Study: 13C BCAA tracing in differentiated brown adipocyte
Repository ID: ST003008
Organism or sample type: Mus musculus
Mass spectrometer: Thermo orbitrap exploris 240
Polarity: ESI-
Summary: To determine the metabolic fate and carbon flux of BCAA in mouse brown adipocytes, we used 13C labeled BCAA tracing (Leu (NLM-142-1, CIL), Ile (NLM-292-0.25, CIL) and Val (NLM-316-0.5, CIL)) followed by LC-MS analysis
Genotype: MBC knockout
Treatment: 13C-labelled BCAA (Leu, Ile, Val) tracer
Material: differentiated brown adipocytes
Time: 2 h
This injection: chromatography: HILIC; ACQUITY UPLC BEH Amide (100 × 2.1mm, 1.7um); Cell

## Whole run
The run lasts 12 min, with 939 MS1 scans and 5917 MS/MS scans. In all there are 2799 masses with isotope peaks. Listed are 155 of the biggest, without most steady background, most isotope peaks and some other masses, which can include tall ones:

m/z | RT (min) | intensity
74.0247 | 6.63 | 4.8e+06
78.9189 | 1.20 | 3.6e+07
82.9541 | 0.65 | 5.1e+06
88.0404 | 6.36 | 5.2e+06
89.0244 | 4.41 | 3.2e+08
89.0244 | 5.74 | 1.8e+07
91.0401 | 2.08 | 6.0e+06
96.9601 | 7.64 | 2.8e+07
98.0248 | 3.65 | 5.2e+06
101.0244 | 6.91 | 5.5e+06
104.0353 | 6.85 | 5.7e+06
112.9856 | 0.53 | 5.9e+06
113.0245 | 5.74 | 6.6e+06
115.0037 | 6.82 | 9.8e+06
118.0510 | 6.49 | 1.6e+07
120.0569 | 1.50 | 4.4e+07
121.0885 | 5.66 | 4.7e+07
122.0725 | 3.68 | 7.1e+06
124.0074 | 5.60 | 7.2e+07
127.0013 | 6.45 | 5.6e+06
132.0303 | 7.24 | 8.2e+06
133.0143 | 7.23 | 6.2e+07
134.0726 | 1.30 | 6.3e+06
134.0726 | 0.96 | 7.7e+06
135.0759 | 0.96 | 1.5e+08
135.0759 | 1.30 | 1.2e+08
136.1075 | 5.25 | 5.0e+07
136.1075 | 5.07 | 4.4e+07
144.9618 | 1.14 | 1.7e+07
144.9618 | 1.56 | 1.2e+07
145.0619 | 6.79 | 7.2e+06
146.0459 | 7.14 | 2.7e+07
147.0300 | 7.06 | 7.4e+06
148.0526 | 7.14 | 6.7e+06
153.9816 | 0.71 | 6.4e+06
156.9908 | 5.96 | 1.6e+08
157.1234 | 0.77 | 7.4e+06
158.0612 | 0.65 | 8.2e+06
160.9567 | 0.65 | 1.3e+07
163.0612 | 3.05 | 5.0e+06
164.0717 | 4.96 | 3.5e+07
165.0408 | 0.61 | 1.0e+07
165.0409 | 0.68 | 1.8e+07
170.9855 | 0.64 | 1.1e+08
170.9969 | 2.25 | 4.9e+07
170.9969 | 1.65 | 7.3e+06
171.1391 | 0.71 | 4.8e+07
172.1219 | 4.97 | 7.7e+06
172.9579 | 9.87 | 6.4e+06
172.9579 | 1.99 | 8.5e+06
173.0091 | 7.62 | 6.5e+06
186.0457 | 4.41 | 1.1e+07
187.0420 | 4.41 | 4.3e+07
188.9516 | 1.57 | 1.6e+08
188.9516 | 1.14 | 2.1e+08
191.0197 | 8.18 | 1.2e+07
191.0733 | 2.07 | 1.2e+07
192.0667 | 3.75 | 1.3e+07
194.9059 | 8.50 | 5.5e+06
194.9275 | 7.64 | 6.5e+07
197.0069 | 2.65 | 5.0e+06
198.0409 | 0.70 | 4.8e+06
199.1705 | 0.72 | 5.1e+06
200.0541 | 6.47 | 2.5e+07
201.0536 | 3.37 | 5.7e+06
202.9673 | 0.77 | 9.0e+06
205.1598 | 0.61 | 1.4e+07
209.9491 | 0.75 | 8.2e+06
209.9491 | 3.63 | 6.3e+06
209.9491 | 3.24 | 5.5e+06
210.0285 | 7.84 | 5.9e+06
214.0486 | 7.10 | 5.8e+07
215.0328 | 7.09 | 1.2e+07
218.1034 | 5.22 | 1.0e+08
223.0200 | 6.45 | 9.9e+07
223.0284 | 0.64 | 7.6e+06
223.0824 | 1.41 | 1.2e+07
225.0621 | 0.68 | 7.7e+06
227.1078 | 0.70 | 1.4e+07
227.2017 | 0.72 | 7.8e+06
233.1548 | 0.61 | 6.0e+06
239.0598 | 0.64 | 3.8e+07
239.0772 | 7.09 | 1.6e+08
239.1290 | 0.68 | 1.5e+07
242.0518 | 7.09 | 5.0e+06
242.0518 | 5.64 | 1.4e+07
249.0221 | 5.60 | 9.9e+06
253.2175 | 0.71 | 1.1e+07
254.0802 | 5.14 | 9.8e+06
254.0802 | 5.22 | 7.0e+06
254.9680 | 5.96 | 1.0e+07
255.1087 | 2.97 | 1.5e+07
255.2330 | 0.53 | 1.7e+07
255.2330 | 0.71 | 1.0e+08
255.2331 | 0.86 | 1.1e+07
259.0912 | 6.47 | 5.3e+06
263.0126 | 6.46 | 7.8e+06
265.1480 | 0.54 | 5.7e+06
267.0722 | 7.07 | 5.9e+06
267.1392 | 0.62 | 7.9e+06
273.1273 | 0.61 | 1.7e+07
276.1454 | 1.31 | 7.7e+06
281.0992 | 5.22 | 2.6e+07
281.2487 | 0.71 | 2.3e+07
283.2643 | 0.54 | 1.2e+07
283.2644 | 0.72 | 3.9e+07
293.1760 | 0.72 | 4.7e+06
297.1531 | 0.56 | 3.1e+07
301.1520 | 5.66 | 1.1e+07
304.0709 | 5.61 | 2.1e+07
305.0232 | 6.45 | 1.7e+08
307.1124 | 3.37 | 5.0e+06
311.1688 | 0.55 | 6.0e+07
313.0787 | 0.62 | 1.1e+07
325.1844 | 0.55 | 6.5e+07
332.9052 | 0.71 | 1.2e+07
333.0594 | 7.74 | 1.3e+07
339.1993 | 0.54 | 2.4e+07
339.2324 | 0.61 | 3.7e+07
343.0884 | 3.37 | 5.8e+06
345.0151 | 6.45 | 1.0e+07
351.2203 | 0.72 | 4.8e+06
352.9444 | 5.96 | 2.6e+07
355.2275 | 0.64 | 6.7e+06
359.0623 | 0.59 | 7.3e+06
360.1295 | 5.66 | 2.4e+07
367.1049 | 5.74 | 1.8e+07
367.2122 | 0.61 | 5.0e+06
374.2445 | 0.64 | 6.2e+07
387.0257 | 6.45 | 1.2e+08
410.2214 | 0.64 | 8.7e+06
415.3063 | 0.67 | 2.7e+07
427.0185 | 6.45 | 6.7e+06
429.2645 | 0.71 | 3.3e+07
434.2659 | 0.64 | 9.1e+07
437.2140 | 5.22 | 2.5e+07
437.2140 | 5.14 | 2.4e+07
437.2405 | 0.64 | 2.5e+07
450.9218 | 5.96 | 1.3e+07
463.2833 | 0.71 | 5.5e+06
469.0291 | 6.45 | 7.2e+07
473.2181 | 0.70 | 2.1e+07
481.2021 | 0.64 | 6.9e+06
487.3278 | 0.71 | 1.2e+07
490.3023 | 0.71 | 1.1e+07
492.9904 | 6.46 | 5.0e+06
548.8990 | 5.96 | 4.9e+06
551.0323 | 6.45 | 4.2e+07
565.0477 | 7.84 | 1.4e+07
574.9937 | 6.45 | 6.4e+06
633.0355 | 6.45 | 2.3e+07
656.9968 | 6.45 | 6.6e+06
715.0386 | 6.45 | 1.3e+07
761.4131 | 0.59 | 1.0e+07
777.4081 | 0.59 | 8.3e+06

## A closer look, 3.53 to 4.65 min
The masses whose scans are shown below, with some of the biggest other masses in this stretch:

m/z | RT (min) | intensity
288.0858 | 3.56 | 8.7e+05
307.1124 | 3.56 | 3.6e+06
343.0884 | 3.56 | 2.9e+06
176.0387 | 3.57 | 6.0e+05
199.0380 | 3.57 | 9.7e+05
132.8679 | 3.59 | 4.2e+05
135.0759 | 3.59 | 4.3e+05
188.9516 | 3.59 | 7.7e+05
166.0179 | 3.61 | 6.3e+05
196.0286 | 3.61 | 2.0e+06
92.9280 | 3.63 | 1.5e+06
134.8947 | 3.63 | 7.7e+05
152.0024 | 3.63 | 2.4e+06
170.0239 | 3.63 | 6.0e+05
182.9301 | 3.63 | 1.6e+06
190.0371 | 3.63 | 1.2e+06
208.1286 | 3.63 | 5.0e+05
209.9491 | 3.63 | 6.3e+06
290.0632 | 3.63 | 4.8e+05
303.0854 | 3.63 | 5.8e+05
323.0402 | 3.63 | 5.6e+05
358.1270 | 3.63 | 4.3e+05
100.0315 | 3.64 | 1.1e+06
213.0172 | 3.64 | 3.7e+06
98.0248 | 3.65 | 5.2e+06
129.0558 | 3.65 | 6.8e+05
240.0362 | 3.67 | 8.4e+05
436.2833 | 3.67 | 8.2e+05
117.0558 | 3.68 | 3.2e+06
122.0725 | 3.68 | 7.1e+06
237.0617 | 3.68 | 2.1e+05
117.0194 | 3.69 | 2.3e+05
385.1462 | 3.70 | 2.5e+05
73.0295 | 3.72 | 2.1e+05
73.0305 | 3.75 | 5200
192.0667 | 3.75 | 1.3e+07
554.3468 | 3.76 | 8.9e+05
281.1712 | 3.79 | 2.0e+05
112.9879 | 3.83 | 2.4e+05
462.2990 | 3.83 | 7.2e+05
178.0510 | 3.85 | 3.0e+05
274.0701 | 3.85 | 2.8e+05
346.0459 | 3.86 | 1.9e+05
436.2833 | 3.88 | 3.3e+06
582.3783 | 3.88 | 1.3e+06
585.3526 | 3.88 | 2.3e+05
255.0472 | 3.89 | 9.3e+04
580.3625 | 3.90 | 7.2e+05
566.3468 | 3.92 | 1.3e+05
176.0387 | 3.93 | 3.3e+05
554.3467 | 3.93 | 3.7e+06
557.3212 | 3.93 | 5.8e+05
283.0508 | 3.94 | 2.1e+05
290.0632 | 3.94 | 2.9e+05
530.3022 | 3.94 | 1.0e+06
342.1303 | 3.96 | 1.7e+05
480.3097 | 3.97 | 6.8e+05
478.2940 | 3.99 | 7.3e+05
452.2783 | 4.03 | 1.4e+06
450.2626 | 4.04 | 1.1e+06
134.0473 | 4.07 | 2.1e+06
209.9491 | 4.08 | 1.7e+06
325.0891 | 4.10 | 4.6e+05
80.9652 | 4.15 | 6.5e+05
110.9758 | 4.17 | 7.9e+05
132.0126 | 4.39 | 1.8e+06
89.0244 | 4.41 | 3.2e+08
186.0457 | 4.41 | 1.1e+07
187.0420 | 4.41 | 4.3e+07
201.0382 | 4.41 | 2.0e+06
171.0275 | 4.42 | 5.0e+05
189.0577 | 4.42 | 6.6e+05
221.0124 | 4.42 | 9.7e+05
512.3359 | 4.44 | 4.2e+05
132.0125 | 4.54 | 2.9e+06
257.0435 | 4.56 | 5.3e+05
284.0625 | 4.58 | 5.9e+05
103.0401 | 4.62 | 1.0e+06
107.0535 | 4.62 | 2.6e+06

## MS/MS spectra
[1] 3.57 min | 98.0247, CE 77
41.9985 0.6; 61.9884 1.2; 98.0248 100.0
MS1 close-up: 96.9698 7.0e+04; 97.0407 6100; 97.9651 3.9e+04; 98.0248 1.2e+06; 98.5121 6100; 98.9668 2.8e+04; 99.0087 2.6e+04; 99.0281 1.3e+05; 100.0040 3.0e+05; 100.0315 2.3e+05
Tentative composition C4H4NO2-.

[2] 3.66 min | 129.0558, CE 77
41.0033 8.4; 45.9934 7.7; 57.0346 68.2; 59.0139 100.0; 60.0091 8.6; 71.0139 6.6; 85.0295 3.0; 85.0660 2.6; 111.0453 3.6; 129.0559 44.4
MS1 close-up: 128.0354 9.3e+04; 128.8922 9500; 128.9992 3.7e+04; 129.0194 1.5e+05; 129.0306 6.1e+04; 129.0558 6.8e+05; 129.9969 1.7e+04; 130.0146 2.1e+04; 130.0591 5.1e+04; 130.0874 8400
Ion C6H9O3-, likely [M-H]- of C6H10O3; structure open.
Chance of each structure for C6H10O3 [M-H]-: 4-Acetylbutyric acid, CC(=O)CCCC(=O)O, p=42%; 6-hydroxyhexane-2,4-dione, CC(=O)CC(=O)CCO, p=6%; 3-Oxobutyl acetate, CC(=O)CCOC(C)=O, p=4%; none of these, p=48%

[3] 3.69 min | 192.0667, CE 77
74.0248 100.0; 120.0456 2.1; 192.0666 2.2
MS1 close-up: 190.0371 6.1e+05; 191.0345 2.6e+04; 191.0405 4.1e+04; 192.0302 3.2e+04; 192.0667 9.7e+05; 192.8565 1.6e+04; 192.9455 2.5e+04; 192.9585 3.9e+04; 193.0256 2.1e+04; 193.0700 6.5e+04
C10H11NO3, seen as [M-H]-; assigned to Phenylacetylglycine, O=C(O)CNC(=O)Cc1ccccc1.
Chance of each structure for C10H11NO3 [M-H]-: Phenylacetylglycine, O=C(O)CNC(=O)Cc1ccccc1, p=93%; none of these, p=7%

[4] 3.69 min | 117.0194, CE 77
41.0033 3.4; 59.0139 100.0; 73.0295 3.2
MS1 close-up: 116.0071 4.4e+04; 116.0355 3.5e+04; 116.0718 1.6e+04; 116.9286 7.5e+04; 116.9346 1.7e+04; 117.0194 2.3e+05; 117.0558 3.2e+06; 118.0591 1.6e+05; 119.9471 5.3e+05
The ion is C4H5O4-.

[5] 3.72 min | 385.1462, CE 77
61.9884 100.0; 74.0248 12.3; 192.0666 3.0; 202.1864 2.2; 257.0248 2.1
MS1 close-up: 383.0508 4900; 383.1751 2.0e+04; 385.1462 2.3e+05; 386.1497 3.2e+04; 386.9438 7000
Tentative formulas, best first: C13H25N2O11-, score 0.73. Fragments with one fitting formula: 74.0248 C2H4NO2-.

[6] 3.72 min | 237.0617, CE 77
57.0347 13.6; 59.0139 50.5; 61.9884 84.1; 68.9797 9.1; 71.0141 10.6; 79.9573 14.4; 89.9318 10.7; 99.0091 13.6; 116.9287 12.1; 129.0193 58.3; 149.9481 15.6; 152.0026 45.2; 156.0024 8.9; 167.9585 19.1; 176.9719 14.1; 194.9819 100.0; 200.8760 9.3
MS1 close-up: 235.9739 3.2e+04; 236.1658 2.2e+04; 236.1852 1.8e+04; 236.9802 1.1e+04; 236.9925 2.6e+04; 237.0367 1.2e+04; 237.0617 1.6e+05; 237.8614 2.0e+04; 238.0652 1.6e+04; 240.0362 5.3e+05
Tentative composition C8H13O8-. The call may need more than this one scan. Some main peaks are unassigned, so the spectrum may be mixed.

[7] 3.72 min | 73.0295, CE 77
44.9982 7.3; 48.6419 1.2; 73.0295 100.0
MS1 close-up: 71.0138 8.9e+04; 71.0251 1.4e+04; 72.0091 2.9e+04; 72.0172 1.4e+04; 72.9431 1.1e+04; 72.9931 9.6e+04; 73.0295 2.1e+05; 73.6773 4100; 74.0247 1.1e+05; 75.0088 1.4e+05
The ion is C3H5O2-. This scan alone may not settle the call.
Chance of each structure for C3H6O2 [M-H]-: propionate, CCC(=O)O, p=29%; none of these, p=71%

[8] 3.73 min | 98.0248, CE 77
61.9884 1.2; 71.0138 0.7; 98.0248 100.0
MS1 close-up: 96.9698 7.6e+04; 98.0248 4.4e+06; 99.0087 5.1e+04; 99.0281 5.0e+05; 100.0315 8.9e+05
The ion is C4H4NO2-.

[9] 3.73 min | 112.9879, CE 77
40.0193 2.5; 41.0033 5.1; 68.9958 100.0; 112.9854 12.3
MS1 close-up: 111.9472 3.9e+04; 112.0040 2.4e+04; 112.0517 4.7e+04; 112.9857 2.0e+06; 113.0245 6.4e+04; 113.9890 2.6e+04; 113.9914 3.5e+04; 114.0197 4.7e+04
Ion C4HO4-, likely [M-H]- of C4H2O4; structure open.

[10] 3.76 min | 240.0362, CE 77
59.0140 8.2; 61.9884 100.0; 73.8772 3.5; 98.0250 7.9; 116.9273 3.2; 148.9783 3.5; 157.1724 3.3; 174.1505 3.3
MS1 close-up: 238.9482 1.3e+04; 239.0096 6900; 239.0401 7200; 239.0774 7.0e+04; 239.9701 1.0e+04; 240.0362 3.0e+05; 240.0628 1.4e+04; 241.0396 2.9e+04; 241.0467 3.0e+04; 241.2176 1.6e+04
Tentative composition C6H10NO9-.

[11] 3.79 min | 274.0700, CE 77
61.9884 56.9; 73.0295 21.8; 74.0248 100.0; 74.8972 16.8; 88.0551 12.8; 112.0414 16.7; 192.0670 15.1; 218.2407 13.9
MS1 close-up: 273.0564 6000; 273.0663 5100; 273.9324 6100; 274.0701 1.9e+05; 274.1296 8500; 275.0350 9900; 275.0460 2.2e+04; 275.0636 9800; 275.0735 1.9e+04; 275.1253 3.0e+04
Tentative formulas, best first: C7H17NO8P-, score 0.38; C12H11F3NO3-, score 0.36. Fragments with one fitting formula: 74.0248 C2H4NO2-, 73.0295 C3H5O2-. Often a marker: 74.0248 (glycinate); isomers are possible.

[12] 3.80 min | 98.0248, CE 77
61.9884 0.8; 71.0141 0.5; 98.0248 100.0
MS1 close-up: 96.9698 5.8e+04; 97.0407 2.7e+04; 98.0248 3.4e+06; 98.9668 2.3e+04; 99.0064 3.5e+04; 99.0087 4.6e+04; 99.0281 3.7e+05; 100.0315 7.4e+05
The ion is C4H4NO2-.

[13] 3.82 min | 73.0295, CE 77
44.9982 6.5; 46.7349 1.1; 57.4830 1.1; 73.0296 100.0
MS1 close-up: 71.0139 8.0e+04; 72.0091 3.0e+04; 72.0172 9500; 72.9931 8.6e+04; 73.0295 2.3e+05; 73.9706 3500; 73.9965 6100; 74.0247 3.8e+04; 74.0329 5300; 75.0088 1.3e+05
The ion is C3H5O2-. This scan alone may not settle the call.
Chance of each structure for C3H6O2 [M-H]-: propionate, CCC(=O)O, p=26%; none of these, p=74%

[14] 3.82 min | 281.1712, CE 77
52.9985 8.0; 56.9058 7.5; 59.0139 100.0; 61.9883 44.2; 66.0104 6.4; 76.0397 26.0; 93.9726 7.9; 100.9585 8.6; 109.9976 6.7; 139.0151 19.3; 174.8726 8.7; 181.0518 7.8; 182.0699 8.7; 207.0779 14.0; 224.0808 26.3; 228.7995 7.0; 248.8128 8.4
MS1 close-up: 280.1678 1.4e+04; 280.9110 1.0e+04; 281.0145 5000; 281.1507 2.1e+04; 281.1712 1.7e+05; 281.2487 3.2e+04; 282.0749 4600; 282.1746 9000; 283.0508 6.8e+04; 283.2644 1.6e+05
Tentative formulas, best first: C11H25N2O6-, score 0.16. Fragments with one fitting formula: 59.0139 C2H3O2-.

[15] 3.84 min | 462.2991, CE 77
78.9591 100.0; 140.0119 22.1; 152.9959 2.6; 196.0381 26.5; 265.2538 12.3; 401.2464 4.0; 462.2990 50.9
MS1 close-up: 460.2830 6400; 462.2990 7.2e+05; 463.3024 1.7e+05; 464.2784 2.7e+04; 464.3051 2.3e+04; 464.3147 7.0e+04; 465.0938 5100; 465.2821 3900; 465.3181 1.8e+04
Ion C23H45NO6P-, likely [M-H]- of C23H46NO6P; structure open. Class: Glycerophospholipids.

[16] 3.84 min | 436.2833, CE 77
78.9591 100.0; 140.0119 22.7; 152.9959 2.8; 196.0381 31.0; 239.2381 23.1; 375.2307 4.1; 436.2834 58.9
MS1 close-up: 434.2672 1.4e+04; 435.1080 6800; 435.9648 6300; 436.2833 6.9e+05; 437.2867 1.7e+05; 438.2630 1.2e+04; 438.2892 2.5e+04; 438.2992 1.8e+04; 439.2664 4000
The ion is C21H43NO6P-.

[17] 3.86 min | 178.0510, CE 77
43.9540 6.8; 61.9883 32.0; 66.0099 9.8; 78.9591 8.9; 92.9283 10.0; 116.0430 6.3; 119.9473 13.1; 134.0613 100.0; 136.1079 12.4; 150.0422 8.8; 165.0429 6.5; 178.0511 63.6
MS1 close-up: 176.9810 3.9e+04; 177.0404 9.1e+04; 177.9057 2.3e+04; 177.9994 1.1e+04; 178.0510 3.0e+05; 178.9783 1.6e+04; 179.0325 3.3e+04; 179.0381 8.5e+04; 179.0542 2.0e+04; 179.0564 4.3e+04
The ion is C9H8NO3-. Class: Benzene and substituted derivatives.

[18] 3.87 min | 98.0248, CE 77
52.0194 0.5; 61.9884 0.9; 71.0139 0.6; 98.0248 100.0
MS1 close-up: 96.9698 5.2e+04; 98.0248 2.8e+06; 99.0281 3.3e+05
The ion is C4H4NO2-.

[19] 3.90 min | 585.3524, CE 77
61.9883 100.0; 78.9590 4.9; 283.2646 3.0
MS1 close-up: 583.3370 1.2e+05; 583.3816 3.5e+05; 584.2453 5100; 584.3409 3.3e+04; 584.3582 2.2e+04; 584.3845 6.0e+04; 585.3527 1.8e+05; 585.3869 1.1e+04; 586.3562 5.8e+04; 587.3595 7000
Tentative formulas, best first: C26H54N2O10P-, score 0.15.

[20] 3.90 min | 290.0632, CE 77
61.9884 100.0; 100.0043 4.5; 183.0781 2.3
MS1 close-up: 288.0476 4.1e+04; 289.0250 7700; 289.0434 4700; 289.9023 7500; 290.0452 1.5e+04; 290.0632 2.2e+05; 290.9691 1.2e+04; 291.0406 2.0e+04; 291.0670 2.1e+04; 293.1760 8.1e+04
Tentative formulas, best first: C9H12N3O8-, score 0.80.

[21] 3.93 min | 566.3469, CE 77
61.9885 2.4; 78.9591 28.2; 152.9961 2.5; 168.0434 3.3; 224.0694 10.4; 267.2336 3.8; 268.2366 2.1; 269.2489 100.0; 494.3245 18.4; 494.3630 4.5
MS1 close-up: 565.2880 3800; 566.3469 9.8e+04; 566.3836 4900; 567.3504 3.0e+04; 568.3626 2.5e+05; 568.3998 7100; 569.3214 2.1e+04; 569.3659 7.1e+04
Tentatively the lipid PC 19:0;O (C27H54NO9P, [M-H]-).

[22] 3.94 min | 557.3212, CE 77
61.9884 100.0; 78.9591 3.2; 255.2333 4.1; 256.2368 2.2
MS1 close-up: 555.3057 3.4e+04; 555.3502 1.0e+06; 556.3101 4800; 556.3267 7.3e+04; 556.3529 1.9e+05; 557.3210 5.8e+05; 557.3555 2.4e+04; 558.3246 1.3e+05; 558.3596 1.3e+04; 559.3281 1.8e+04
Tentative formulas, best first: C24H50N2O10P-, score 0.29.

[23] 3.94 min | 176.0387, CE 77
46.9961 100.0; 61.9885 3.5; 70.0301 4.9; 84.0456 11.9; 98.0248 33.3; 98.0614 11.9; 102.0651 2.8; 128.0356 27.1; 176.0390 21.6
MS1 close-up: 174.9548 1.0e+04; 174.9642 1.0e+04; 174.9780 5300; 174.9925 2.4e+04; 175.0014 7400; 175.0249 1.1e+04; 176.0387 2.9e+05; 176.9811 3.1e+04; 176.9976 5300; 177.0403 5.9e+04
Putatively N-formyl-l-methionine (C6H11NO3S, [M-H]-): CSCCC(N=CO)C(=O)O. Belongs to Carboxylic acids and derivatives.

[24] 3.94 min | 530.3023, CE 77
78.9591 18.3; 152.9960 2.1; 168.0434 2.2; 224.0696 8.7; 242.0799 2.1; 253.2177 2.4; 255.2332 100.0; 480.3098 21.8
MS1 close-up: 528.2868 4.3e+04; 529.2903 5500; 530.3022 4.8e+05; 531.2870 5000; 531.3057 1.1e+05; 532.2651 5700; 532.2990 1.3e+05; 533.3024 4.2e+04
Probably LPC 16:0, C24H50NO7P, as [M+Cl]-.

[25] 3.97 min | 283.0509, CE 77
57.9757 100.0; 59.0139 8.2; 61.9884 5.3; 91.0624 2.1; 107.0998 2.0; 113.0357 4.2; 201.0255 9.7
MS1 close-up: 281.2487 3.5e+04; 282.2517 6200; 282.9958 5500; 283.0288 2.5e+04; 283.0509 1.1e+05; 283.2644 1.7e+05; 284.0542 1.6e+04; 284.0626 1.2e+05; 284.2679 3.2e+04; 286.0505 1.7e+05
Tentative composition C10H11N4O4S-. The spectrum may be mixed.

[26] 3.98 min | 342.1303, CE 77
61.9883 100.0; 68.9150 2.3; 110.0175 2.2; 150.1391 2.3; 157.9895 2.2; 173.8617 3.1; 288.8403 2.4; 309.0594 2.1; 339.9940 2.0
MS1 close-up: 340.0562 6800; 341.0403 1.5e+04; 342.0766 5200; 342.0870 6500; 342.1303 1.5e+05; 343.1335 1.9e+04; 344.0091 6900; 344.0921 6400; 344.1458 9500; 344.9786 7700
Tentative formulas, best first: C14H20N3O7-, score 0.16.

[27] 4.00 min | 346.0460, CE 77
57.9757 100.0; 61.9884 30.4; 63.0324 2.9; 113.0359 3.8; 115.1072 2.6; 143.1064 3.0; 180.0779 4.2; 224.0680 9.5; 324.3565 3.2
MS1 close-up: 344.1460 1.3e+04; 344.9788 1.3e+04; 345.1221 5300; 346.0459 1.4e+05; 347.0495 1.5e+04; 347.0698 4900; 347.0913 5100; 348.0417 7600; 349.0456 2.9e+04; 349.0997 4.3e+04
No annotation.

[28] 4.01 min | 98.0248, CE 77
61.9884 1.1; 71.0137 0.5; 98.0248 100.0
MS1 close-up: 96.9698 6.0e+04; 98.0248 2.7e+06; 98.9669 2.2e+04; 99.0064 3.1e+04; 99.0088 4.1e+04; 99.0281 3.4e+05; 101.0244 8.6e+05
The ion is C4H4NO2-.

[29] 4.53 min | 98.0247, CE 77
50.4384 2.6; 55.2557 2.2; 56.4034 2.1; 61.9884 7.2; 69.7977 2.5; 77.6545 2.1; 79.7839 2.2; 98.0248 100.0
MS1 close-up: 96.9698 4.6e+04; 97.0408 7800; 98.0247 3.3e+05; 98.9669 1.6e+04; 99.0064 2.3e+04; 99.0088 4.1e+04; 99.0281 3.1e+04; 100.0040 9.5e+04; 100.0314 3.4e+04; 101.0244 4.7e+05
The ion is C4H4NO2-. This scan alone may not settle the call.

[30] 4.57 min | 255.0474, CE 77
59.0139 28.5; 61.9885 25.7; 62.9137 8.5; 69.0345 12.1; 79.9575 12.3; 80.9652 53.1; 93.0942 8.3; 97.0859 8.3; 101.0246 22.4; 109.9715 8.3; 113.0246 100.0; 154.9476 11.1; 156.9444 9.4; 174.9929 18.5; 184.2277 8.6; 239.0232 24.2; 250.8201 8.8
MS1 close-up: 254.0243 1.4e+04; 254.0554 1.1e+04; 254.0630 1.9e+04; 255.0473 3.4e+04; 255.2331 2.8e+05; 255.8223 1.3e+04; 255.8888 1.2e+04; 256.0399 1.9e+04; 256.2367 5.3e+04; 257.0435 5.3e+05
Probably not a sample metabolite as such: magnesium adduct ion, MgC8H11N2O6-. The spectrum may be mixed.

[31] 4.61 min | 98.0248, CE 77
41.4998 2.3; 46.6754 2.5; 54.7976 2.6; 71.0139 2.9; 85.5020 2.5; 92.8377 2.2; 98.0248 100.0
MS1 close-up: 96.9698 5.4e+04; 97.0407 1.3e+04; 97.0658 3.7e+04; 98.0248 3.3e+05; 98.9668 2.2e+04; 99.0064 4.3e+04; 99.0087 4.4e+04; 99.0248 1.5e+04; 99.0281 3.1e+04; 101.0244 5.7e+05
The ion is C4H4NO2-. This scan alone may not settle the call.

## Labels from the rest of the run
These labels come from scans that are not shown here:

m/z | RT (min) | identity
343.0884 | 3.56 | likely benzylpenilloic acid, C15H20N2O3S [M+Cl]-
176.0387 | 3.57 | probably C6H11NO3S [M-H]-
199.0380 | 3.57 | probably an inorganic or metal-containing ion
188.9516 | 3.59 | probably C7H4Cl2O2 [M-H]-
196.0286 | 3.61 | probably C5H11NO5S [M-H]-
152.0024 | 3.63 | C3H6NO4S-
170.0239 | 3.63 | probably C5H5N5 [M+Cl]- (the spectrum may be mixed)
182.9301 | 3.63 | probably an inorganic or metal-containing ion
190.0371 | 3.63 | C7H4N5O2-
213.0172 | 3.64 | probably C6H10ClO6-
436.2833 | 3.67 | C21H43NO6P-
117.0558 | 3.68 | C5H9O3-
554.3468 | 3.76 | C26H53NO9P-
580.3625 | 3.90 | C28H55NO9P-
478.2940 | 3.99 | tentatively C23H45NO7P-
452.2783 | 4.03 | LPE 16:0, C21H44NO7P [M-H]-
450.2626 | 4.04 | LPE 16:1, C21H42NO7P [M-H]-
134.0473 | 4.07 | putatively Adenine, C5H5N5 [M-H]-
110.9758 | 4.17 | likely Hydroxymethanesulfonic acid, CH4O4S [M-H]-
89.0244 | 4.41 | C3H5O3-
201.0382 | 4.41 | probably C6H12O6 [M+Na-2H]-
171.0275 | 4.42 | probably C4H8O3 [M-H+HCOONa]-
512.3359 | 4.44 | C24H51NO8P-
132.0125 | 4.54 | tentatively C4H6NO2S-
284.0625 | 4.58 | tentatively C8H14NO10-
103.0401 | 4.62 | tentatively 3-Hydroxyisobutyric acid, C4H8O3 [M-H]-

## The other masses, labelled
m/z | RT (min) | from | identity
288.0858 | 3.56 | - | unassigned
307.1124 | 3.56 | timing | probably [M-H]- of the molecule that gives 343.0884 (likely benzylpenilloic acid)
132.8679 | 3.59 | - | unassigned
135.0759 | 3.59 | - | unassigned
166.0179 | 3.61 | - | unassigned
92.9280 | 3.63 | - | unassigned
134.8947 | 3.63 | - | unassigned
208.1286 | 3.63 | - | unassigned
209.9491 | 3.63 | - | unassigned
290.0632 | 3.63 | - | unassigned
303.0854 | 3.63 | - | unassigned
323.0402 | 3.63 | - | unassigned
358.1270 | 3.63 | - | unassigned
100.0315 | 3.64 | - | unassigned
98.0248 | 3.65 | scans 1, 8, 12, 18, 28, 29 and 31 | tentatively C4H4NO2-
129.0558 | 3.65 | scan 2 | probably C6H10O3 [M-H]-
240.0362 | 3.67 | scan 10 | tentatively C6H10NO9-
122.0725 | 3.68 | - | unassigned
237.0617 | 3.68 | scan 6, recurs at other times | tentatively C8H13O8- (the spectrum may be mixed) (perhaps background, or a peak's tail)
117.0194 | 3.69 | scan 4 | C4H5O4-
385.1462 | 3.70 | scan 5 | unassigned
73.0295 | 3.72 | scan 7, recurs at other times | probably C3H5O2- (perhaps background, or a peak's tail)
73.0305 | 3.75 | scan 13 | probably C3H5O2-
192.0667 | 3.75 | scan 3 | Phenylacetylglycine, C10H11NO3 [M-H]-
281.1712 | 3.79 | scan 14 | unassigned
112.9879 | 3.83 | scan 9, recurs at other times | probably C4H2O4 [M-H]- (perhaps background, or a peak's tail)
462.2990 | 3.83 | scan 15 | probably C23H46NO6P [M-H]-
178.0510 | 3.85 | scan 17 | C9H8NO3-
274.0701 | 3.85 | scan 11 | unassigned
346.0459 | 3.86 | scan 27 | unassigned
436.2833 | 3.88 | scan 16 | C21H43NO6P-
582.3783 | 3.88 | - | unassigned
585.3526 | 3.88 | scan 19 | unassigned
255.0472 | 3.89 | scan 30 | probably a magnesium adduct ion
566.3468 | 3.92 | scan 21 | tentatively PC 19:0;O, C27H54NO9P [M-H]-
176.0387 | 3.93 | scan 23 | putatively N-formyl-l-methionine, C6H11NO3S [M-H]-
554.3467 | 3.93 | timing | probably [M+CH3COO]- of the molecule that gives 530.3022 (likely LPC 16:0)
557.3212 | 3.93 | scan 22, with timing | probably [M+NO3]- of the molecule that gives 530.3022 (likely LPC 16:0)
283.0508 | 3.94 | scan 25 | tentatively C10H11N4O4S- (the spectrum may be mixed)
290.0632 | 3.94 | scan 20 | unassigned
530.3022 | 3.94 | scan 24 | likely LPC 16:0, C24H50NO7P [M+Cl]-
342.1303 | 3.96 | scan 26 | unassigned
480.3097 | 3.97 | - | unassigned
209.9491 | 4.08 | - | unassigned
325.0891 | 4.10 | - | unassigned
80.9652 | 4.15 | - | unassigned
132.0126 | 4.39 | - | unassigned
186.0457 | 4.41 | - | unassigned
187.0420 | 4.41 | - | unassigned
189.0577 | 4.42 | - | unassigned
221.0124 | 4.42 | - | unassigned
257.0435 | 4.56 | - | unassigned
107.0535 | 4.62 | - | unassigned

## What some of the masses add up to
- At 3.56 min, 2 masses probably come from one molecule, likely benzylpenilloic acid (C15H20N2O3S): 343.0884 [M+Cl]- and 307.1124 [M-H]-.
- At 3.94 min, 3 masses probably come from one molecule, likely LPC 16:0 (C24H50NO7P): 530.3022 [M+Cl]-, 554.3467 [M+CH3COO]- and 557.3212 [M+NO3]-.